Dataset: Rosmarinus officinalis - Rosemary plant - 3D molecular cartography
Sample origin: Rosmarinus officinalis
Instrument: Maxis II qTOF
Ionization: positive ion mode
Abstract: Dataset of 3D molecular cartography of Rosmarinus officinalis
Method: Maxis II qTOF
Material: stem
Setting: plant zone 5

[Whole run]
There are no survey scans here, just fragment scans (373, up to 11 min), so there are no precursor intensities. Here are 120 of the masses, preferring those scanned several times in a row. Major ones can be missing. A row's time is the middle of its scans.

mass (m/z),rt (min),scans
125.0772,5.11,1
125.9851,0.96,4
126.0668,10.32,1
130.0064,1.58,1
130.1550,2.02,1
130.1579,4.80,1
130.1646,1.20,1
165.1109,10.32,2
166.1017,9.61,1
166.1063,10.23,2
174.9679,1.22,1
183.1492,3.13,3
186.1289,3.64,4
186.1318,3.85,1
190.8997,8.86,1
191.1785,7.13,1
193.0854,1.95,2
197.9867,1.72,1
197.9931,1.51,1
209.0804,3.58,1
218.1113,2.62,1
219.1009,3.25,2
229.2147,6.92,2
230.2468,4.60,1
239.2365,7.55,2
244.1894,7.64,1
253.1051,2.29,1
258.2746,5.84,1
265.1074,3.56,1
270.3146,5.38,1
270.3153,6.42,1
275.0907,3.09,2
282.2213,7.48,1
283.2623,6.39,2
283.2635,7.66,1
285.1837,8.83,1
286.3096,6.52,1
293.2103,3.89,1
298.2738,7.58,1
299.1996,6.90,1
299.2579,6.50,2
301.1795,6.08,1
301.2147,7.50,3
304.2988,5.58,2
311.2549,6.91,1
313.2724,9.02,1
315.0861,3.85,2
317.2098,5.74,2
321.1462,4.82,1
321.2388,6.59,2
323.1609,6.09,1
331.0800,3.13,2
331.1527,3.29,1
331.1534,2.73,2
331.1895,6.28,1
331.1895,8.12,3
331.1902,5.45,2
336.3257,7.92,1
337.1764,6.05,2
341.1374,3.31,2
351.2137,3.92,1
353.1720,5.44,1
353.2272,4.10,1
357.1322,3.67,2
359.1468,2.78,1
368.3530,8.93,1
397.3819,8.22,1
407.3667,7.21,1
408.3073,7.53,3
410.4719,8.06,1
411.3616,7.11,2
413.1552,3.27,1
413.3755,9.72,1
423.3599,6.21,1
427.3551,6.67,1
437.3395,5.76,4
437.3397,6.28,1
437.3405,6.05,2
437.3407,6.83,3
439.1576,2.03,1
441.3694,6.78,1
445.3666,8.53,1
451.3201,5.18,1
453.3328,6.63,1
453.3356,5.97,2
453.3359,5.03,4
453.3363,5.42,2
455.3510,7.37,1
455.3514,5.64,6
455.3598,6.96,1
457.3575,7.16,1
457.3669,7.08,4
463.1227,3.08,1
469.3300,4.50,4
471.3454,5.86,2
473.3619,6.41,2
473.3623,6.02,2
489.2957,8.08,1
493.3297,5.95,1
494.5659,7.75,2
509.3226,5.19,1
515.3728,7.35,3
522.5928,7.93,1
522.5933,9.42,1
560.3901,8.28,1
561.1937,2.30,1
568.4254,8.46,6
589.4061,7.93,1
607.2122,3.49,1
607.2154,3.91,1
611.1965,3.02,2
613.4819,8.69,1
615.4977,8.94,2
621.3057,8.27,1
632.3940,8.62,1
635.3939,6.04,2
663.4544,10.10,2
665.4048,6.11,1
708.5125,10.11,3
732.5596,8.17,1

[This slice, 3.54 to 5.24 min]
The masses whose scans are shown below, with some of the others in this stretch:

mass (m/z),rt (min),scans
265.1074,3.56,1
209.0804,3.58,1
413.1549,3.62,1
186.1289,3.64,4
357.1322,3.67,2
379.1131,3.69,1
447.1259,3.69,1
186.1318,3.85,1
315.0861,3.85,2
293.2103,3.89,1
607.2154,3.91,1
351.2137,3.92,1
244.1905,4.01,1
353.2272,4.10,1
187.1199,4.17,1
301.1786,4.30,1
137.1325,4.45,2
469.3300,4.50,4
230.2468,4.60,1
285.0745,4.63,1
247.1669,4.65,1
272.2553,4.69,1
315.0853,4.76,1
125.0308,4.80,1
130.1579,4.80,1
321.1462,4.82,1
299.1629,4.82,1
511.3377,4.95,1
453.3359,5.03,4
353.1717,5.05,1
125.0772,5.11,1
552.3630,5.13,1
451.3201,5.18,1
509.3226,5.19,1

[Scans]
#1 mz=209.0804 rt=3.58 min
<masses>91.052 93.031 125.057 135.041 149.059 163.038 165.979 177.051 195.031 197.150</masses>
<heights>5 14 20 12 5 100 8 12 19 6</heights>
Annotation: Tentatively Ethyl caffeate, CCOC(=O)C=Cc1ccc(O)c(O)c1 (C11H12O4, [M+H]+). Estimated probability 0.53.
Structure candidates for C11H12O4 [M+H]+, most likely first:
  Ethyl caffeate, CCOC(=O)C=Cc1ccc(O)c(O)c1, p=0.53
  ethyl 3-(2,6-dihydroxyphenyl)prop-2-enoate, CCOC(=O)C=Cc1c(O)cccc1O, p=0.04
  something else, p=0.43
Peak formulas, by exact mass:
  m/z 163.038 C9H7O3+
  m/z 149.059 C9H9O2+

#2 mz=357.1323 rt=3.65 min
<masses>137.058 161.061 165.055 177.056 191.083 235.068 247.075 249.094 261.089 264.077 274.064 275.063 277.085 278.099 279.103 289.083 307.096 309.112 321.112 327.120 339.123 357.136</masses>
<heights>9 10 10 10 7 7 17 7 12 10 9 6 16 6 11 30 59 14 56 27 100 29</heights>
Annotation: Ion C20H21O6+, likely [M+H]+ of C20H20O6; structure open. Estimated probability 0.82.
Structure candidates for C20H20O6 [M+H]+, most likely first:
  Balanophonin, COc1cc(C2Oc3c(OC)cc(C=CC=O)cc3C2CO)ccc1O, p=0.25
  COc1cc2c(cc1O)-c1c(OC)cc(C=CC=O)cc1C(CO)C2O, p=0.07
  COc1cc(C2Oc3c(OC)ccc(C=CC=O)c3C2CO)ccc1O, p=0.03
  something else, p=0.65
Peak formulas, by exact mass:
  m/z 357.136 precursor
  m/z 339.123 C20H19O5+
  m/z 327.120 C19H19O5+
  m/z 321.112 C20H17O4+
  m/z 309.112 C19H17O4+
  m/z 307.096 C19H15O4+
  m/z 289.083 C19H13O3+
  m/z 279.103 C18H15O3+
  m/z 277.085 C18H13O3+
  m/z 261.089 C18H13O2+
  m/z 247.075 C17H11O2+
  m/z 165.055 C9H9O3+
  m/z 137.058 C8H9O2+

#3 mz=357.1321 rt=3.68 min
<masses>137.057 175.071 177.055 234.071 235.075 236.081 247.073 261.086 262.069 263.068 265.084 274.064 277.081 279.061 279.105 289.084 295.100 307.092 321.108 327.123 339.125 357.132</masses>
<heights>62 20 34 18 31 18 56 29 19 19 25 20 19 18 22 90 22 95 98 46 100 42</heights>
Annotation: Ion C20H21O6+, likely [M+H]+ of C20H20O6; structure open.

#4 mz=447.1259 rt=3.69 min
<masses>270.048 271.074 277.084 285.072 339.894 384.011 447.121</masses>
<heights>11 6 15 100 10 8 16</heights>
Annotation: Ion C20H24NaO10+, likely [M+Na]+ of C20H24O10; structure open. Estimated probability 0.88.
Structure candidates for C20H24O10 [M+Na]+, most likely first:
  Rutarin, CC(C)(O)C1Cc2cc3ccc(=O)oc3c(OC3OC(CO)C(O)C(O)C3O)c2O1, p=0.35
  something else, p=0.65
Peak formulas, by exact mass:
  m/z 447.121 precursor
  m/z 285.072 C14H14NaO5+
  m/z 270.048 C13H11NaO5+•

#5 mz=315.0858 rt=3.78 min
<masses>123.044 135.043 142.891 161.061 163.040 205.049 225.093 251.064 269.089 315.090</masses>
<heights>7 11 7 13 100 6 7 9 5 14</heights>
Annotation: Ion C17H15O6+, likely [M+H]+ of C17H14O6; structure open. Estimated probability 0.91.
Structure candidates for C17H14O6 [M+H]+, most likely first:
  3,4-Dihydroxycinnamoyl-(Z)-2-(3,4-dihydroxyphenyl)ethenol, O=C(C=Cc1ccc(O)c(O)c1)OC=Cc1ccc(O)c(O)c1, p=0.07
  salvianolic acid F, O=C(O)C=Cc1ccc(O)c(O)c1C=Cc1ccc(O)c(O)c1, p=0.04
  something else, p=0.89
Peak formulas, by exact mass:
  m/z 205.049 C11H9O4+
  m/z 163.040 C9H7O3+
  m/z 161.061 C10H9O2+
  m/z 135.043 C8H7O2+
  m/z 123.044 C7H7O2+

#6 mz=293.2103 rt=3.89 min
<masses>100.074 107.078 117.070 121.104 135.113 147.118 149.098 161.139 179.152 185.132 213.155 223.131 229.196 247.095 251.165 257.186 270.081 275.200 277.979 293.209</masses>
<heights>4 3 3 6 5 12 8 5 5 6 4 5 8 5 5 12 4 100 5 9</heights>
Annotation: Ion C18H29O3+, likely [M+H]+ of C18H28O3; structure open. Estimated probability 0.93.
Peak formulas, by exact mass:
  m/z 293.209 precursor
  m/z 275.200 C18H27O2+
  m/z 251.165 C15H23O3+
  m/z 229.196 C17H25+
  m/z 223.131 C13H19O3+
  m/z 147.118 C11H15+

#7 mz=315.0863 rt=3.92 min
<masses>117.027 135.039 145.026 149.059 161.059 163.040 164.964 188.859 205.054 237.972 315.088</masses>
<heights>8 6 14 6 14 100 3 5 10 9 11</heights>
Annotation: Ion C17H15O6+, likely [M+H]+ of C17H14O6; structure open. This scan alone may not settle the call. Estimated probability 0.76.
Structure candidates for C17H14O6 [M+H]+, most likely first:
  3,4-Dihydroxycinnamoyl-(Z)-2-(3,4-dihydroxyphenyl)ethenol, O=C(C=Cc1ccc(O)c(O)c1)OC=Cc1ccc(O)c(O)c1, p=0.25
  O=C(C=Cc1ccc(O)c(O)c1)Cc1ccc(O)cc1C(=O)O, p=0.05
  O=C(C=Cc1ccc(O)c(O)c1)OC=Cc1cc(O)cc(O)c1, p=0.03
  something else, p=0.67
Peak formulas, by exact mass:
  m/z 315.088 precursor
  m/z 163.040 C9H7O3+
  m/z 161.059 C10H9O2+
  m/z 149.059 C9H9O2+

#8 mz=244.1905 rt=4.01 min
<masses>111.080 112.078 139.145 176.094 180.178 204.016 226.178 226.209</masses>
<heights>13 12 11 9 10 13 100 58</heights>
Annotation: Tentative composition C13H26NO3+. This scan alone may not settle the call.

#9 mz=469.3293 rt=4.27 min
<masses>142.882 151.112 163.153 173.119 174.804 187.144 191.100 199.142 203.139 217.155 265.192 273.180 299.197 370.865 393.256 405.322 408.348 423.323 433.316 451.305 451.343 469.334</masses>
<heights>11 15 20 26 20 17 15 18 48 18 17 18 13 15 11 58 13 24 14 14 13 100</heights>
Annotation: Tentative composition C30H45O4+. Much of the strong signal is not assigned to this ion.

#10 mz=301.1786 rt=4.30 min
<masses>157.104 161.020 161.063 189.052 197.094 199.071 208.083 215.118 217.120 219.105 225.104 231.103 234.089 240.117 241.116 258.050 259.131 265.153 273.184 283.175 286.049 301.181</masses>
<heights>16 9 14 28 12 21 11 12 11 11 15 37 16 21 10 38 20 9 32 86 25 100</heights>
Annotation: Ion formula C19H25O3+; adduct and structure open. This scan alone may not settle the call.

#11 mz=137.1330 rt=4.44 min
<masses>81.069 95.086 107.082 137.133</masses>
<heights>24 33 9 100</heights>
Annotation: Ion formula C10H17+; adduct and structure open. Estimated probability 1.00.
Peak formulas, by exact mass:
  m/z 137.133 precursor
  m/z 95.086 C7H11+
  m/z 81.069 C6H9+

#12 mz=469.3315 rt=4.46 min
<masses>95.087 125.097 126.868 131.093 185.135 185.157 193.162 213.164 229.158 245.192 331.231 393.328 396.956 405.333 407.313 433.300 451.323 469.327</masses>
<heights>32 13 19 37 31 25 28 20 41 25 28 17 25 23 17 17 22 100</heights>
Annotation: Tentative composition C30H45O4+.

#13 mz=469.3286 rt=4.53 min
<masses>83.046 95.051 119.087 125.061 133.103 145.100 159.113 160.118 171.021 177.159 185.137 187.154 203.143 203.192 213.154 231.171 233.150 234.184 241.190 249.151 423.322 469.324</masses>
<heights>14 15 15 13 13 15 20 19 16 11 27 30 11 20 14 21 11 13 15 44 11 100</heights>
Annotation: Losses from the precursor: CH2O2 to 423.322. No confident formula. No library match.

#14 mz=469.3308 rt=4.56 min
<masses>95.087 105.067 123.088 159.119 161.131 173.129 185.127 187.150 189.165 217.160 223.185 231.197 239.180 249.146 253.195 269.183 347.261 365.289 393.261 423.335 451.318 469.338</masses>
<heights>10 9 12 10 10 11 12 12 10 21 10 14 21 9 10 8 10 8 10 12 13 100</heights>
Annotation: Losses from the precursor: H2O to 451.318. Fragments with one fitting formula: 95.087 C7H11+. No confident formula. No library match.

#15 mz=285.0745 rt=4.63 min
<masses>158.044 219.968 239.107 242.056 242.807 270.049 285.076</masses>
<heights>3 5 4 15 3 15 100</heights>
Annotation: Ion C16H13O5+, likely [M+H]+ of C16H12O5; structure open.

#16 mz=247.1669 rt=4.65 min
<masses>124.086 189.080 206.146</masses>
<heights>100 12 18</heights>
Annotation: Tentative composition C12H19N6+. This scan alone may not settle the call. Estimated probability 0.69.
Peak formulas, by exact mass:
  m/z 124.086 C6H10N3+

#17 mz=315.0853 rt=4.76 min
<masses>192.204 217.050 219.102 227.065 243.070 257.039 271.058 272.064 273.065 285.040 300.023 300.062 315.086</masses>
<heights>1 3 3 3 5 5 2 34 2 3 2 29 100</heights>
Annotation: Tentative composition C17H15O6+. This scan alone may not settle the call.

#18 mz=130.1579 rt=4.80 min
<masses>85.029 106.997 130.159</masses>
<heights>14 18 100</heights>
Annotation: Tentative composition C8H20N+. This scan alone may not settle the call.

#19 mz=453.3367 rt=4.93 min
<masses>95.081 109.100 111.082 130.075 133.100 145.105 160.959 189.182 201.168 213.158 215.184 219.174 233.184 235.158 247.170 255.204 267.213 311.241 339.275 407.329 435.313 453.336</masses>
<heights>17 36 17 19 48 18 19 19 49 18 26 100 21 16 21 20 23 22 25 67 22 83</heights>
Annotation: Ion formula C30H45O3+; adduct and structure open. Much of the strong signal is not assigned to this ion.

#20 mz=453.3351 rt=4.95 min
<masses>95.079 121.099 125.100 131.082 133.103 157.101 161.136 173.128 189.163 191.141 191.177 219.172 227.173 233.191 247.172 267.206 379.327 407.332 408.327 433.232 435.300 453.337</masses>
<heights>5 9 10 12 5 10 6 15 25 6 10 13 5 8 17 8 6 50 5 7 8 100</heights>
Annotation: Ion formula C30H45O3+; adduct and structure open.

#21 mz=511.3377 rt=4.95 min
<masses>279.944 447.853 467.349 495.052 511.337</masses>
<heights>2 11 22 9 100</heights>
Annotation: Tentative composition C30H48NaO5+. Estimated probability 0.54.
Structure candidates for C30H48O5 [M+Na]+, most likely first:
  euscaphic acid, CC1CCC2(C(=O)O)CCC3(C)C(=CCC4C5(C)CC(O)C(O)C(C)(C)C5CCC43C)C2C1(C)O, p=0.36
  something else, p=0.64
Peak formulas, by exact mass:
  m/z 511.337 precursor
  m/z 467.349 C29H48NaO3+

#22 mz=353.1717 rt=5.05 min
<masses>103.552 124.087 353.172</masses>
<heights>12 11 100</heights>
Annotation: Ion formula C20H26NaO4+; adduct and structure open. This ion alone may not settle the call.

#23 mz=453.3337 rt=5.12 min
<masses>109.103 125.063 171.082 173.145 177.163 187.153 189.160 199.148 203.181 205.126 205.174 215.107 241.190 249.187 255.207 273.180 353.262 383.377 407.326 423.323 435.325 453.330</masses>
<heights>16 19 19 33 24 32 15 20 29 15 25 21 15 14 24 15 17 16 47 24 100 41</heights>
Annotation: Tentative composition C30H45O3+.

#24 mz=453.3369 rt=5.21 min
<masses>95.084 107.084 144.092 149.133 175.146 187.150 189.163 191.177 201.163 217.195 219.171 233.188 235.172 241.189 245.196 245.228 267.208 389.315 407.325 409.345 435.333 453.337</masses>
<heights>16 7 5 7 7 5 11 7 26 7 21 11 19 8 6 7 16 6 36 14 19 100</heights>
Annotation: Tentative composition C30H45O3+.

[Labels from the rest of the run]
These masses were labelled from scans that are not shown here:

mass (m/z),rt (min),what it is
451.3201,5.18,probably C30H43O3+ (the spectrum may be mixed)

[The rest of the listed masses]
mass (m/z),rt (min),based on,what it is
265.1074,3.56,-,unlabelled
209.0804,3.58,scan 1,"tentatively Ethyl caffeate, C11H12O4 [M+H]+"
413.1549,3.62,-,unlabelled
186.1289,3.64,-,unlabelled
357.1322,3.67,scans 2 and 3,probably C20H20O6 [M+H]+
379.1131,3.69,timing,probably [M+Na]+ of the molecule that gives 357.1322 (C20H20O6)
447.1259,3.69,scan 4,probably C20H24O10 [M+Na]+
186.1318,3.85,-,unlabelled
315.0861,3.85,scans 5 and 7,probably C17H14O6 [M+H]+
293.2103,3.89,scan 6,probably C18H28O3 [M+H]+
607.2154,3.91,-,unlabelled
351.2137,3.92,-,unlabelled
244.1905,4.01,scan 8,tentatively C13H26NO3+
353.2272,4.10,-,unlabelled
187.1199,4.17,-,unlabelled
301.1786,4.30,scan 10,probably C19H25O3+
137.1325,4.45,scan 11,C10H17+
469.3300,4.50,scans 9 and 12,tentatively C30H45O4+ (the spectrum may be mixed)
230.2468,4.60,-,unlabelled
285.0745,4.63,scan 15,probably C16H12O5 [M+H]+
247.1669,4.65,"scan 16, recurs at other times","tentatively C12H19N6+ (perhaps background, or a peak's tail)"
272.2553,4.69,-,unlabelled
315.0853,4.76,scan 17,tentatively C17H15O6+
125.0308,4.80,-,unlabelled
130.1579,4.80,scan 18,tentatively C8H20N+
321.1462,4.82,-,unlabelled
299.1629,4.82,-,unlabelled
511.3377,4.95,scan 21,tentatively C30H48NaO5+
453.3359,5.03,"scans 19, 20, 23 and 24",probably C30H45O3+ (the spectrum may be mixed)
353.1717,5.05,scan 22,probably C20H26NaO4+
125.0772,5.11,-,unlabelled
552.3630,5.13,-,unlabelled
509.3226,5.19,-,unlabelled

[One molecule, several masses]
- At 3.67 min, 2 masses probably come from one molecule, C20H20O6: 357.1322 [M+H]+ and 379.1131 [M+Na]+.